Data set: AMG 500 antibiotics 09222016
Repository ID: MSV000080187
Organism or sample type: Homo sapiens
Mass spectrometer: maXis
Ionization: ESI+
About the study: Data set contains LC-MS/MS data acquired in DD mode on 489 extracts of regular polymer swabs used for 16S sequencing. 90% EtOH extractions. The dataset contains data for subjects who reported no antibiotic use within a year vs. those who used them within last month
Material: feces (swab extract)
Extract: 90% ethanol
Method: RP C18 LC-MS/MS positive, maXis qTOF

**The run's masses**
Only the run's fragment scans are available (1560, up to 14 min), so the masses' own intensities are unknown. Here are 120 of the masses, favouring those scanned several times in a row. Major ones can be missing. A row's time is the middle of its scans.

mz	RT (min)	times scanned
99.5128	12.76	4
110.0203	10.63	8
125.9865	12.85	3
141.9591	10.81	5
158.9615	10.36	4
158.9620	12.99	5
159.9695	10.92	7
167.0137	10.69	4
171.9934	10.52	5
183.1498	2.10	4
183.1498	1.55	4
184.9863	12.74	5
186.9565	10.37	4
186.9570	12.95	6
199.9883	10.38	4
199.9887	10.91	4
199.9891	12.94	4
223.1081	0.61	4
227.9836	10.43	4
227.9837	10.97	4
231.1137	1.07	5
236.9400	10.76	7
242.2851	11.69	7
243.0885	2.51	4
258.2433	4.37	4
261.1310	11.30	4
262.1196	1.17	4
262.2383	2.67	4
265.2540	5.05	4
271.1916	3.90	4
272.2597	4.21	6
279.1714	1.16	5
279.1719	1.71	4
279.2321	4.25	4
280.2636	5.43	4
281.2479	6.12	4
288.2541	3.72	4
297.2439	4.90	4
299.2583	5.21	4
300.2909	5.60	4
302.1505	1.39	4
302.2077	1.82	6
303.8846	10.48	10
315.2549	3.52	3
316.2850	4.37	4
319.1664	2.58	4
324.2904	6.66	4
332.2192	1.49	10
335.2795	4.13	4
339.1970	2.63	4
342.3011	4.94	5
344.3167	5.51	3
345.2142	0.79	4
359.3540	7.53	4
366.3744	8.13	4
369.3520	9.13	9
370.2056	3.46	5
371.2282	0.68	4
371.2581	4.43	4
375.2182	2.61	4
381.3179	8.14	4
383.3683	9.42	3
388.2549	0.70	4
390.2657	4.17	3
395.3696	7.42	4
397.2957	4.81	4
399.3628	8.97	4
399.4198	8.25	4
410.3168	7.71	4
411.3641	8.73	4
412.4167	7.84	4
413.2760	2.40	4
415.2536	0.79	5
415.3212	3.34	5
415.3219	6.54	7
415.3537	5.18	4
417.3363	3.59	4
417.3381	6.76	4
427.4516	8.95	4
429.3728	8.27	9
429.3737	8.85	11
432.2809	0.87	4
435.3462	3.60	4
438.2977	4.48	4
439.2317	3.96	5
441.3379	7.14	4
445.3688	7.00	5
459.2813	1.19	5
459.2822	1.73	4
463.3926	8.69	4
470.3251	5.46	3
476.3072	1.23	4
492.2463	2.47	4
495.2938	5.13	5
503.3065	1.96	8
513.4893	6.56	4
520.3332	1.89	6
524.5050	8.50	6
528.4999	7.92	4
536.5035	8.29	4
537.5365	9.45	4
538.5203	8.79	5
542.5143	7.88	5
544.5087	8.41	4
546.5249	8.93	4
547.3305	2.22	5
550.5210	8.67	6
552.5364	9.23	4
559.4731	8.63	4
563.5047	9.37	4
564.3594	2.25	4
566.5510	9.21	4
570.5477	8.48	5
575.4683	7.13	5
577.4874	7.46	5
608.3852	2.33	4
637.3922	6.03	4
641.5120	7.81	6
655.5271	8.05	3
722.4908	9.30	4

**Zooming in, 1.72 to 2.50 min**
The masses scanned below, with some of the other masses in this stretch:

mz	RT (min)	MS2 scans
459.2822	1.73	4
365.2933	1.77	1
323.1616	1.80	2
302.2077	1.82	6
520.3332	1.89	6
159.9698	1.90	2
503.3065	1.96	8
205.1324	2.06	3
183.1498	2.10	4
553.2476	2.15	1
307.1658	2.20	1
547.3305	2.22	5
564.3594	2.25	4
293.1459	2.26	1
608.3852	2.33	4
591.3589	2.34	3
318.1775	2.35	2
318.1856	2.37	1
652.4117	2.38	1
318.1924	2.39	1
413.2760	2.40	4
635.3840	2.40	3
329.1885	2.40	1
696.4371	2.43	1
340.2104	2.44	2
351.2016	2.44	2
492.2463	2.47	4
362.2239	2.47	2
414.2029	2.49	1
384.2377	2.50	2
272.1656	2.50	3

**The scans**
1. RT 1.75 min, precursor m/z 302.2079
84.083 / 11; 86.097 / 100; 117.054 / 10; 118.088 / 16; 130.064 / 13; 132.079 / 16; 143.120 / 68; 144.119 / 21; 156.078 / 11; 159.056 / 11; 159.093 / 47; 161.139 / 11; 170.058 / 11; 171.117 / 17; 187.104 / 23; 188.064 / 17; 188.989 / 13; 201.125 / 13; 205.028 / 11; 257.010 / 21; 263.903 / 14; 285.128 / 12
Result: Best ion formula, uncertain: C14H28N3O4+. This scan alone may not settle the call.

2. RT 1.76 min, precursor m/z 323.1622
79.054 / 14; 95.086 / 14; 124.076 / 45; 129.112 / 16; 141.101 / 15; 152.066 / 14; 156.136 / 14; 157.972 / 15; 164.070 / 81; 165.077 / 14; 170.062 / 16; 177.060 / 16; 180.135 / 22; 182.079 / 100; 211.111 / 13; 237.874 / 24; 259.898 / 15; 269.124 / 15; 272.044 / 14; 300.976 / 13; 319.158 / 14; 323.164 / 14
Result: Best ion formula, uncertain: C16H23N2O5+. This scan alone may not settle the call. Much of the strong signal is not assigned to this ion.

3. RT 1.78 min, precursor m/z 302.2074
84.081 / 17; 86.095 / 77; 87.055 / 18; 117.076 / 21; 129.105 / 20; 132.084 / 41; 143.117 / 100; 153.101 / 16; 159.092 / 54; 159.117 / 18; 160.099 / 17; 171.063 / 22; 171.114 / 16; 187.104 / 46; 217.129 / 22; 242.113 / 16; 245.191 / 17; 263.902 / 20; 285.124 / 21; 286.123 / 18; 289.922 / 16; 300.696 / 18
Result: Best ion formula, uncertain: C14H28N3O4+. This scan alone may not settle the call.

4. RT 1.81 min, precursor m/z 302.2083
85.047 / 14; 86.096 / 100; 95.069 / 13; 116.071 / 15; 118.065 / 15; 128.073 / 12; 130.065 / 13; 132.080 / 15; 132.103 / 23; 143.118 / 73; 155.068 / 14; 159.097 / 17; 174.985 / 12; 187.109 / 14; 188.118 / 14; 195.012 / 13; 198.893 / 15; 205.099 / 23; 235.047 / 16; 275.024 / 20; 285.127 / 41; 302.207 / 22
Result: Best ion formula, uncertain: C14H28N3O4+. This scan alone may not settle the call.

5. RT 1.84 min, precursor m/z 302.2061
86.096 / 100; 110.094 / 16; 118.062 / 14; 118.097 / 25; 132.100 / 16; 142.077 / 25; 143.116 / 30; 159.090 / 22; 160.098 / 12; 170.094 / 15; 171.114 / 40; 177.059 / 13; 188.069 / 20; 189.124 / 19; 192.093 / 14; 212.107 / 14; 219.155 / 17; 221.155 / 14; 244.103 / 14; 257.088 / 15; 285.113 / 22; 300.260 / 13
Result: Best ion formula, uncertain: C14H28N3O4+. This scan alone may not settle the call.

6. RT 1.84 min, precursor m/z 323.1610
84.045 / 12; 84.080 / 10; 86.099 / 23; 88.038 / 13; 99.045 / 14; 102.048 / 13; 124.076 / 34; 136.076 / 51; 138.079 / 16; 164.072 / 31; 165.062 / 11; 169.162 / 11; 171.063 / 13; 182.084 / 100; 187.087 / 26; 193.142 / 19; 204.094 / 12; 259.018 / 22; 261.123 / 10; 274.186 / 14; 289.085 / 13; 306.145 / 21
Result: Best ion formula, uncertain: C16H23N2O5+.

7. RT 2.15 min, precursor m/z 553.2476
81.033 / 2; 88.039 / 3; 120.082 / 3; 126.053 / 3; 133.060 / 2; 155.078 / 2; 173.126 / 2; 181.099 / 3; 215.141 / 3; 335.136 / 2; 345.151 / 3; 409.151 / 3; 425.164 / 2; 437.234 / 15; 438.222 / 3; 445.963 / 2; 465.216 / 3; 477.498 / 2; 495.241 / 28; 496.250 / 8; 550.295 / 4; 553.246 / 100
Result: Small ions: 120.082 C8H10N+, 88.039 C3H6NO2+. No formula scored well. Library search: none.

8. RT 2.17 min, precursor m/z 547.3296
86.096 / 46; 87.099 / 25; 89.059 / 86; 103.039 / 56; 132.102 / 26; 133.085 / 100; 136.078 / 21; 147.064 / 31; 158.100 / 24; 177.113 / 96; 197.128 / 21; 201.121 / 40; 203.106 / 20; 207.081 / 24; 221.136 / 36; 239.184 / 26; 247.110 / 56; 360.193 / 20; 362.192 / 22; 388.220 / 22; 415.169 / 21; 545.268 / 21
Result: Small ions: 103.039 C4H7O3+, 89.059 C4H9O2+, 86.096 C5H12N+. Commonly read as 89.059 (polyethylene glycol unit), 86.096 (leucine or isoleucine immonium), though other structures fit. No formula scored well. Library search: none.

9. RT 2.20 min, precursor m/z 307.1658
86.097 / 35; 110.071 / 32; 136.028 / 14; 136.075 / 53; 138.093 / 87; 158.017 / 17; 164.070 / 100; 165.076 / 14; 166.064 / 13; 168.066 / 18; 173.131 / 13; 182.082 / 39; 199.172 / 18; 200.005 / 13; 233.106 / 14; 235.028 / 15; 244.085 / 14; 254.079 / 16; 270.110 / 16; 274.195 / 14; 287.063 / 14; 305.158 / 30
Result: Best ion formula, uncertain: C16H23N2O4+. Much of the strong signal is not assigned to this ion.

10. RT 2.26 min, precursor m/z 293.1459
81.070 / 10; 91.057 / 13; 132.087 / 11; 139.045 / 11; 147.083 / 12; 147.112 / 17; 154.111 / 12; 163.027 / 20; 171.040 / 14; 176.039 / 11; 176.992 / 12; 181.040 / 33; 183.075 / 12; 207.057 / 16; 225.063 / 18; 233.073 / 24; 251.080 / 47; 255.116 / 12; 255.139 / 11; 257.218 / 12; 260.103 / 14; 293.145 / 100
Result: Small ions: 147.112 C6H15N2O2+, 81.070 C6H9+. No formula scored well. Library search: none.

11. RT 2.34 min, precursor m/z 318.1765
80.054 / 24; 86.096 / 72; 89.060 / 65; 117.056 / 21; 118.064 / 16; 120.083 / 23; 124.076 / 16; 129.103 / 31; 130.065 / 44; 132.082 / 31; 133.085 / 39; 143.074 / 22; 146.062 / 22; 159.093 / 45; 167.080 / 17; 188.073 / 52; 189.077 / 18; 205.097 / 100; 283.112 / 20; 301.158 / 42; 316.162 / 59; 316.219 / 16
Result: Small ions: 132.082 C9H10N+, 89.060 C4H9O2+, 86.096 C5H12N+. Commonly read as 89.060 (polyethylene glycol unit), 86.096 (leucine or isoleucine immonium), though other structures fit. No formula scored well. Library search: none.

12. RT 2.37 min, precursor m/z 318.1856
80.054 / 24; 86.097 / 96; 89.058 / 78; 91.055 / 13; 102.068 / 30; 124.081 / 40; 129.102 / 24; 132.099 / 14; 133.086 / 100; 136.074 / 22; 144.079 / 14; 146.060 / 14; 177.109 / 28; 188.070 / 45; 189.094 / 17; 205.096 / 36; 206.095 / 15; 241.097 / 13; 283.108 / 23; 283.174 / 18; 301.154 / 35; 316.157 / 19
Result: Small ions: 91.055 C7H7+, 86.097 C5H12N+. Commonly read as 86.097 (leucine or isoleucine immonium), though other structures fit. No formula scored well. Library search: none.

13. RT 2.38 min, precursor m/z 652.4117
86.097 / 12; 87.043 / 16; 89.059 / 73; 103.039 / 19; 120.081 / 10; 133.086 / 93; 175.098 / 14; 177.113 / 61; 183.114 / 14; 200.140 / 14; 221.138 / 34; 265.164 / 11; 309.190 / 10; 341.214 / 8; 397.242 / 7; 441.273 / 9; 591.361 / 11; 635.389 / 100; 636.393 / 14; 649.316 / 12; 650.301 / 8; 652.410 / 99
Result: [M+NH4]+ of C28H58O15, probably HO-PEG14-OH, OCCOCCOCCOCCOCCOCCOCCOCCOCCOCCOCCOCCOCCOCCO. Estimated probability 0.81.
Fragment ions:
m/z 89.059 C4H9O2+ (*CCOCCO)
m/z 103.039 C4H7O3+
m/z 133.086 C6H13O3+ (*CCOCCOCCO)
m/z 175.098 C8H15O4+
m/z 177.113 C8H17O4+ (*CCOCCOCCOCCO)
m/z 221.138 C10H21O5+ (*CCOCCOCCOCCOCCO)
m/z 265.164 C12H25O6+ (*CCOCCOCCOCCOCCOCCO)
m/z 309.190 C14H29O7+ (*CCOCCOCCOCCOCCOCCOCCO)
m/z 591.361 C26H55O14+ (*OCCOCCOCCOCCOCCOCCOCCOCCOCCOCCOCCOCCOCCO)
m/z 635.389 C28H59O15+ loss of NH3
m/z 652.410 C28H62NO15+ precursor
Chance of each structure for C28H58O15 [M+NH4]+:
81% HO-PEG14-OH, OCCOCCOCCOCCOCCOCCOCCOCCOCCOCCOCCOCCOCCOCCO
19% none of these

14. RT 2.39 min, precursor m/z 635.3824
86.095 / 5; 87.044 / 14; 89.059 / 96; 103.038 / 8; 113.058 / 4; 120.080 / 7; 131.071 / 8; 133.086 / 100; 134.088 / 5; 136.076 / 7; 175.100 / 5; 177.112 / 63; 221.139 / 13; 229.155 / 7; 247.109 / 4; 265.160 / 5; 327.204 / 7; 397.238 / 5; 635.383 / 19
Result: Comes out with scan 13, and together they fit one molecule, C28H58O15, as [M+NH4]+ there and [M+H]+ here. [M+H]+ of C28H58O15; best candidate, uncertain: HO-PEG14-OH, OCCOCCOCCOCCOCCOCCOCCOCCOCCOCCOCCOCCOCCOCCO. Estimated probability 0.65.
Fragment ions:
m/z 87.044 C4H7O2+
m/z 89.059 C4H9O2+
m/z 103.038 C4H7O3+
m/z 131.071 C6H11O3+
m/z 133.086 C6H13O3+
m/z 177.112 C8H17O4+
m/z 221.139 C10H21O5+
m/z 265.160 C19H21O+
m/z 327.204 C14H31O8+
m/z 635.383 C28H59O15+ precursor
Chance of each structure for C28H58O15 [M+H]+:
65% HO-PEG14-OH, OCCOCCOCCOCCOCCOCCOCCOCCOCCOCCOCCOCCOCCOCCO
35% none of these

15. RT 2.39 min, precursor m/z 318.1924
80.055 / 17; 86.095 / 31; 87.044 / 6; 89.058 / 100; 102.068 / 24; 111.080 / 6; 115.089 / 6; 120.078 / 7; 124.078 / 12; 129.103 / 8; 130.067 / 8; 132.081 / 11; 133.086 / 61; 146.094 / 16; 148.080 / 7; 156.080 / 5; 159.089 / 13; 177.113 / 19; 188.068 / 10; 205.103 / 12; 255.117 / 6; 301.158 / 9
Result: Small ions: 132.081 C9H10N+, 87.044 C4H7O2+, 86.095 C5H12N+. Commonly read as 86.095 (leucine or isoleucine immonium), though other structures fit. No formula scored well. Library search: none.

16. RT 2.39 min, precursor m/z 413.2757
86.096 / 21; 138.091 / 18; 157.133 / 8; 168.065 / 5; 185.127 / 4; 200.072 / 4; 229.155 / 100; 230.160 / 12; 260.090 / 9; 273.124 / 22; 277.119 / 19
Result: Ion C20H37N4O5+, likely [M+H]+ of C20H36N4O5; structure open. Estimated probability 0.96. Likely class: Polypeptides.
Fragment ions:
m/z 86.096 C5H12N+
m/z 138.091 C8H12NO+
m/z 157.133 C8H17N2O+
m/z 200.072 C12H10NO2+
m/z 229.155 C11H21N2O3+

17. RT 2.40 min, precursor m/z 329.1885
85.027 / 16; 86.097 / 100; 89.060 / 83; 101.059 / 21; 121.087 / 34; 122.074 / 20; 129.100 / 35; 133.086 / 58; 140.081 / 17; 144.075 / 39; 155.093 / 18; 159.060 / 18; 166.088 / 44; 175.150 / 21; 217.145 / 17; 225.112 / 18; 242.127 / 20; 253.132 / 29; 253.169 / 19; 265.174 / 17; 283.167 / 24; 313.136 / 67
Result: Mass differences fit CH2O2 + H2O to 265.174. Small ions: 89.060 C4H9O2+, 86.097 C5H12N+. Commonly read as 89.060 (polyethylene glycol unit), 86.097 (leucine or isoleucine immonium), though other structures fit. No formula scored well. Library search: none.

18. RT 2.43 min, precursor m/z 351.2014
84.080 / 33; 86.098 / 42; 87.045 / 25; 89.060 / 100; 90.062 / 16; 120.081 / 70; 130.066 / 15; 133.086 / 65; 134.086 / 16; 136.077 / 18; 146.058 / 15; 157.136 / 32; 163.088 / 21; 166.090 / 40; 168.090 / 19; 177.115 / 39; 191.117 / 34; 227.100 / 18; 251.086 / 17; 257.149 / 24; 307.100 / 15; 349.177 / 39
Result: Small ions: 136.077 C8H10NO+, 130.066 C9H8N+, 120.081 C8H10N+, 89.060 C4H9O2+, 87.045 C4H7O2+, 86.098 C5H12N+, 84.080 C5H10N+. Commonly read as 136.077 (tyrosine immonium), 130.066 (indole methylene), 120.081 (phenylalanine immonium), though other structures fit. No formula scored well. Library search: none.

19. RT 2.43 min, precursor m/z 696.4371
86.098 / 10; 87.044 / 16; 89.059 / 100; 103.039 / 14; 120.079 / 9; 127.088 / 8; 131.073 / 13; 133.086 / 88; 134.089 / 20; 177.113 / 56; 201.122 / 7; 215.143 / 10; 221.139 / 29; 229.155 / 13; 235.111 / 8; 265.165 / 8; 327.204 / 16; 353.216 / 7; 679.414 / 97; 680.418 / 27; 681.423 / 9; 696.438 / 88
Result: Ion formula C30H66NO16+; adduct and structure open. Estimated probability 0.99.
Fragment ions:
m/z 87.044 C4H7O2+
m/z 89.059 C4H9O2+
m/z 103.039 C4H7O3+
m/z 133.086 C6H13O3+
m/z 177.113 C8H17O4+
m/z 215.143 C15H19O+
m/z 221.139 C10H21O5+
m/z 235.111 C17H15O+
m/z 265.165 C12H25O6+
m/z 353.216 C16H33O8+
m/z 679.414 C30H63O16+ loss of NH3
m/z 696.438 C30H66NO16+ precursor

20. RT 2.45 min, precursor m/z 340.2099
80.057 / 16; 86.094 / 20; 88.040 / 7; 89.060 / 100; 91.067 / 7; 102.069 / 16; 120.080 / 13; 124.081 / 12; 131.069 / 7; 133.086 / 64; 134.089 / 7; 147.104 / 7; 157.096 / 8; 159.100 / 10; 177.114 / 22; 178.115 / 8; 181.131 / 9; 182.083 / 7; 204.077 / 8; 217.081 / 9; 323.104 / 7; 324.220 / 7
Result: Small ions: 89.060 C4H9O2+, 88.040 C3H6NO2+. Commonly read as 89.060 (polyethylene glycol unit), though other structures fit. No formula scored well. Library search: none.

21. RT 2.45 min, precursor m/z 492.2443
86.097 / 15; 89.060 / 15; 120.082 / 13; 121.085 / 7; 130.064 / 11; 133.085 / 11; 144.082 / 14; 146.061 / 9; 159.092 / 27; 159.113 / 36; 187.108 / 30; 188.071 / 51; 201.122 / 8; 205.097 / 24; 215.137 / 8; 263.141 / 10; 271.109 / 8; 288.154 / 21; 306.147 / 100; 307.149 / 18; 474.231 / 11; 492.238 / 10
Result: Ion C23H34N5O7+, likely [M+H]+ of C23H33N5O7; structure open. Estimated probability 0.94.
Fragment ions:
m/z 86.097 C5H12N+
m/z 89.060 C4H9O2+
m/z 120.082 C8H10N+
m/z 133.085 C6H13O3+
m/z 144.082 C10H10N+
m/z 146.061 C9H8NO+
m/z 159.092 C10H11N2+
m/z 159.113 C7H15N2O2+
m/z 187.108 C8H15N2O3+
m/z 188.071 C11H10NO2+
m/z 205.097 C11H13N2O2+
m/z 271.109 C15H15N2O3+
Chance of each structure for C23H33N5O7 [M+H]+:
18% CC(C)C(NC(=O)C(N)CO)C(=O)NC(C(=O)NC(Cc1c[nH]c2ccccc12)C(=O)O)C(C)O (in silico)
82% none of these

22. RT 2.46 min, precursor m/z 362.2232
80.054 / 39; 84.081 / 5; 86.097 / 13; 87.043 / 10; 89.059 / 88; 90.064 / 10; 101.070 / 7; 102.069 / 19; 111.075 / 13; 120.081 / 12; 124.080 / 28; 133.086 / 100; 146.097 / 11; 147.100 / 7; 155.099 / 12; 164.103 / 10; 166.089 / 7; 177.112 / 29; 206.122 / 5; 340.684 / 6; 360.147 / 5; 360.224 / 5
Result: Small ions: 146.097 C10H12N+, 120.081 C8H10N+, 101.070 C4H9N2O+, 89.059 C4H9O2+, 87.043 C4H7O2+, 86.097 C5H12N+, 84.081 C5H10N+. Commonly read as 89.059 (polyethylene glycol unit), though other structures fit. No formula scored well. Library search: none.

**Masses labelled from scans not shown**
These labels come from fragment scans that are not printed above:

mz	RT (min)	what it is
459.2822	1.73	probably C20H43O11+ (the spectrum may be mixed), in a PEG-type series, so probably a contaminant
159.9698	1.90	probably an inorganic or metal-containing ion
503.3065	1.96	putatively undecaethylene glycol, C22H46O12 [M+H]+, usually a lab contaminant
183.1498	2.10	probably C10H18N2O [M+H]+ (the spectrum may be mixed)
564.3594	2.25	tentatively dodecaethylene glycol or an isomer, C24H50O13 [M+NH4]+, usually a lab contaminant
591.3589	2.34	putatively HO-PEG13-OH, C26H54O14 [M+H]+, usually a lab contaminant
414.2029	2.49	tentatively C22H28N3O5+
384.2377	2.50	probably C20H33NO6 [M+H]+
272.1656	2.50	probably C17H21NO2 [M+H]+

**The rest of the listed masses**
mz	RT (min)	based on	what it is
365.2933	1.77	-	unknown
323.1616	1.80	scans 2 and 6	tentatively C16H23N2O5+ (the spectrum may be mixed)
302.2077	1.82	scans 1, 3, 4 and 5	tentatively C14H28N3O4+
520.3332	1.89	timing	probably [M+NH4]+ of the molecule that gives 503.3065 (putatively undecaethylene glycol), usually a lab contaminant
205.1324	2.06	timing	probably [M+Na]+ of the molecule that gives 183.1498 (C10H18N2O)
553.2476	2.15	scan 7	unknown
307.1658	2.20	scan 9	tentatively C16H23N2O4+ (the spectrum may be mixed)
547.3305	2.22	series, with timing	probably [M+H]+ of the molecule that gives 564.3594 (tentatively dodecaethylene glycol or an isomer), usually a lab contaminant
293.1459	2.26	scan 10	unknown
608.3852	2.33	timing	probably [M+NH4]+ of the molecule that gives 591.3589 (putatively HO-PEG13-OH), usually a lab contaminant
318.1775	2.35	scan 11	unknown
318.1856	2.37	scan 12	unknown
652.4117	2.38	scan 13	likely HO-PEG14-OH, C28H58O15 [M+NH4]+, usually a lab contaminant
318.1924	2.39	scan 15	unknown
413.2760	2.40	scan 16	probably C20H36N4O5 [M+H]+
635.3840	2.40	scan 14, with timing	probably [M+H]+ of the molecule that gives 652.4117 (likely HO-PEG14-OH), usually a lab contaminant
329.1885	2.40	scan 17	unknown
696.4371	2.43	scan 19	C30H66NO16+, in a PEG-type series, so probably a contaminant
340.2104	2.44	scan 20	unknown
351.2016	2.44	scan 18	unknown
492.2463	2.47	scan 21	probably C23H33N5O7 [M+H]+
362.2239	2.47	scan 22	unknown

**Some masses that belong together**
- At 1.96 min, 2 masses probably come from one molecule, putatively undecaethylene glycol (C22H46O12), usually a lab contaminant: 503.3065 [M+H]+ and 520.3332 [M+NH4]+.
- At 2.10 min, 2 masses probably come from one molecule, C10H18N2O: 183.1498 [M+H]+ and 205.1324 [M+Na]+.
- At 2.25 min, 2 masses probably come from one molecule, tentatively dodecaethylene glycol or an isomer (C24H50O13), usually a lab contaminant: 564.3594 [M+NH4]+ and 547.3305 [M+H]+.
- At 2.34 min, 2 masses probably come from one molecule, putatively HO-PEG13-OH (C26H54O14), usually a lab contaminant: 591.3589 [M+H]+ and 608.3852 [M+NH4]+.
- At 2.38 min, 2 masses probably come from one molecule, likely HO-PEG14-OH (C28H58O15), usually a lab contaminant: 652.4117 [M+NH4]+ and 635.3840 [M+H]+.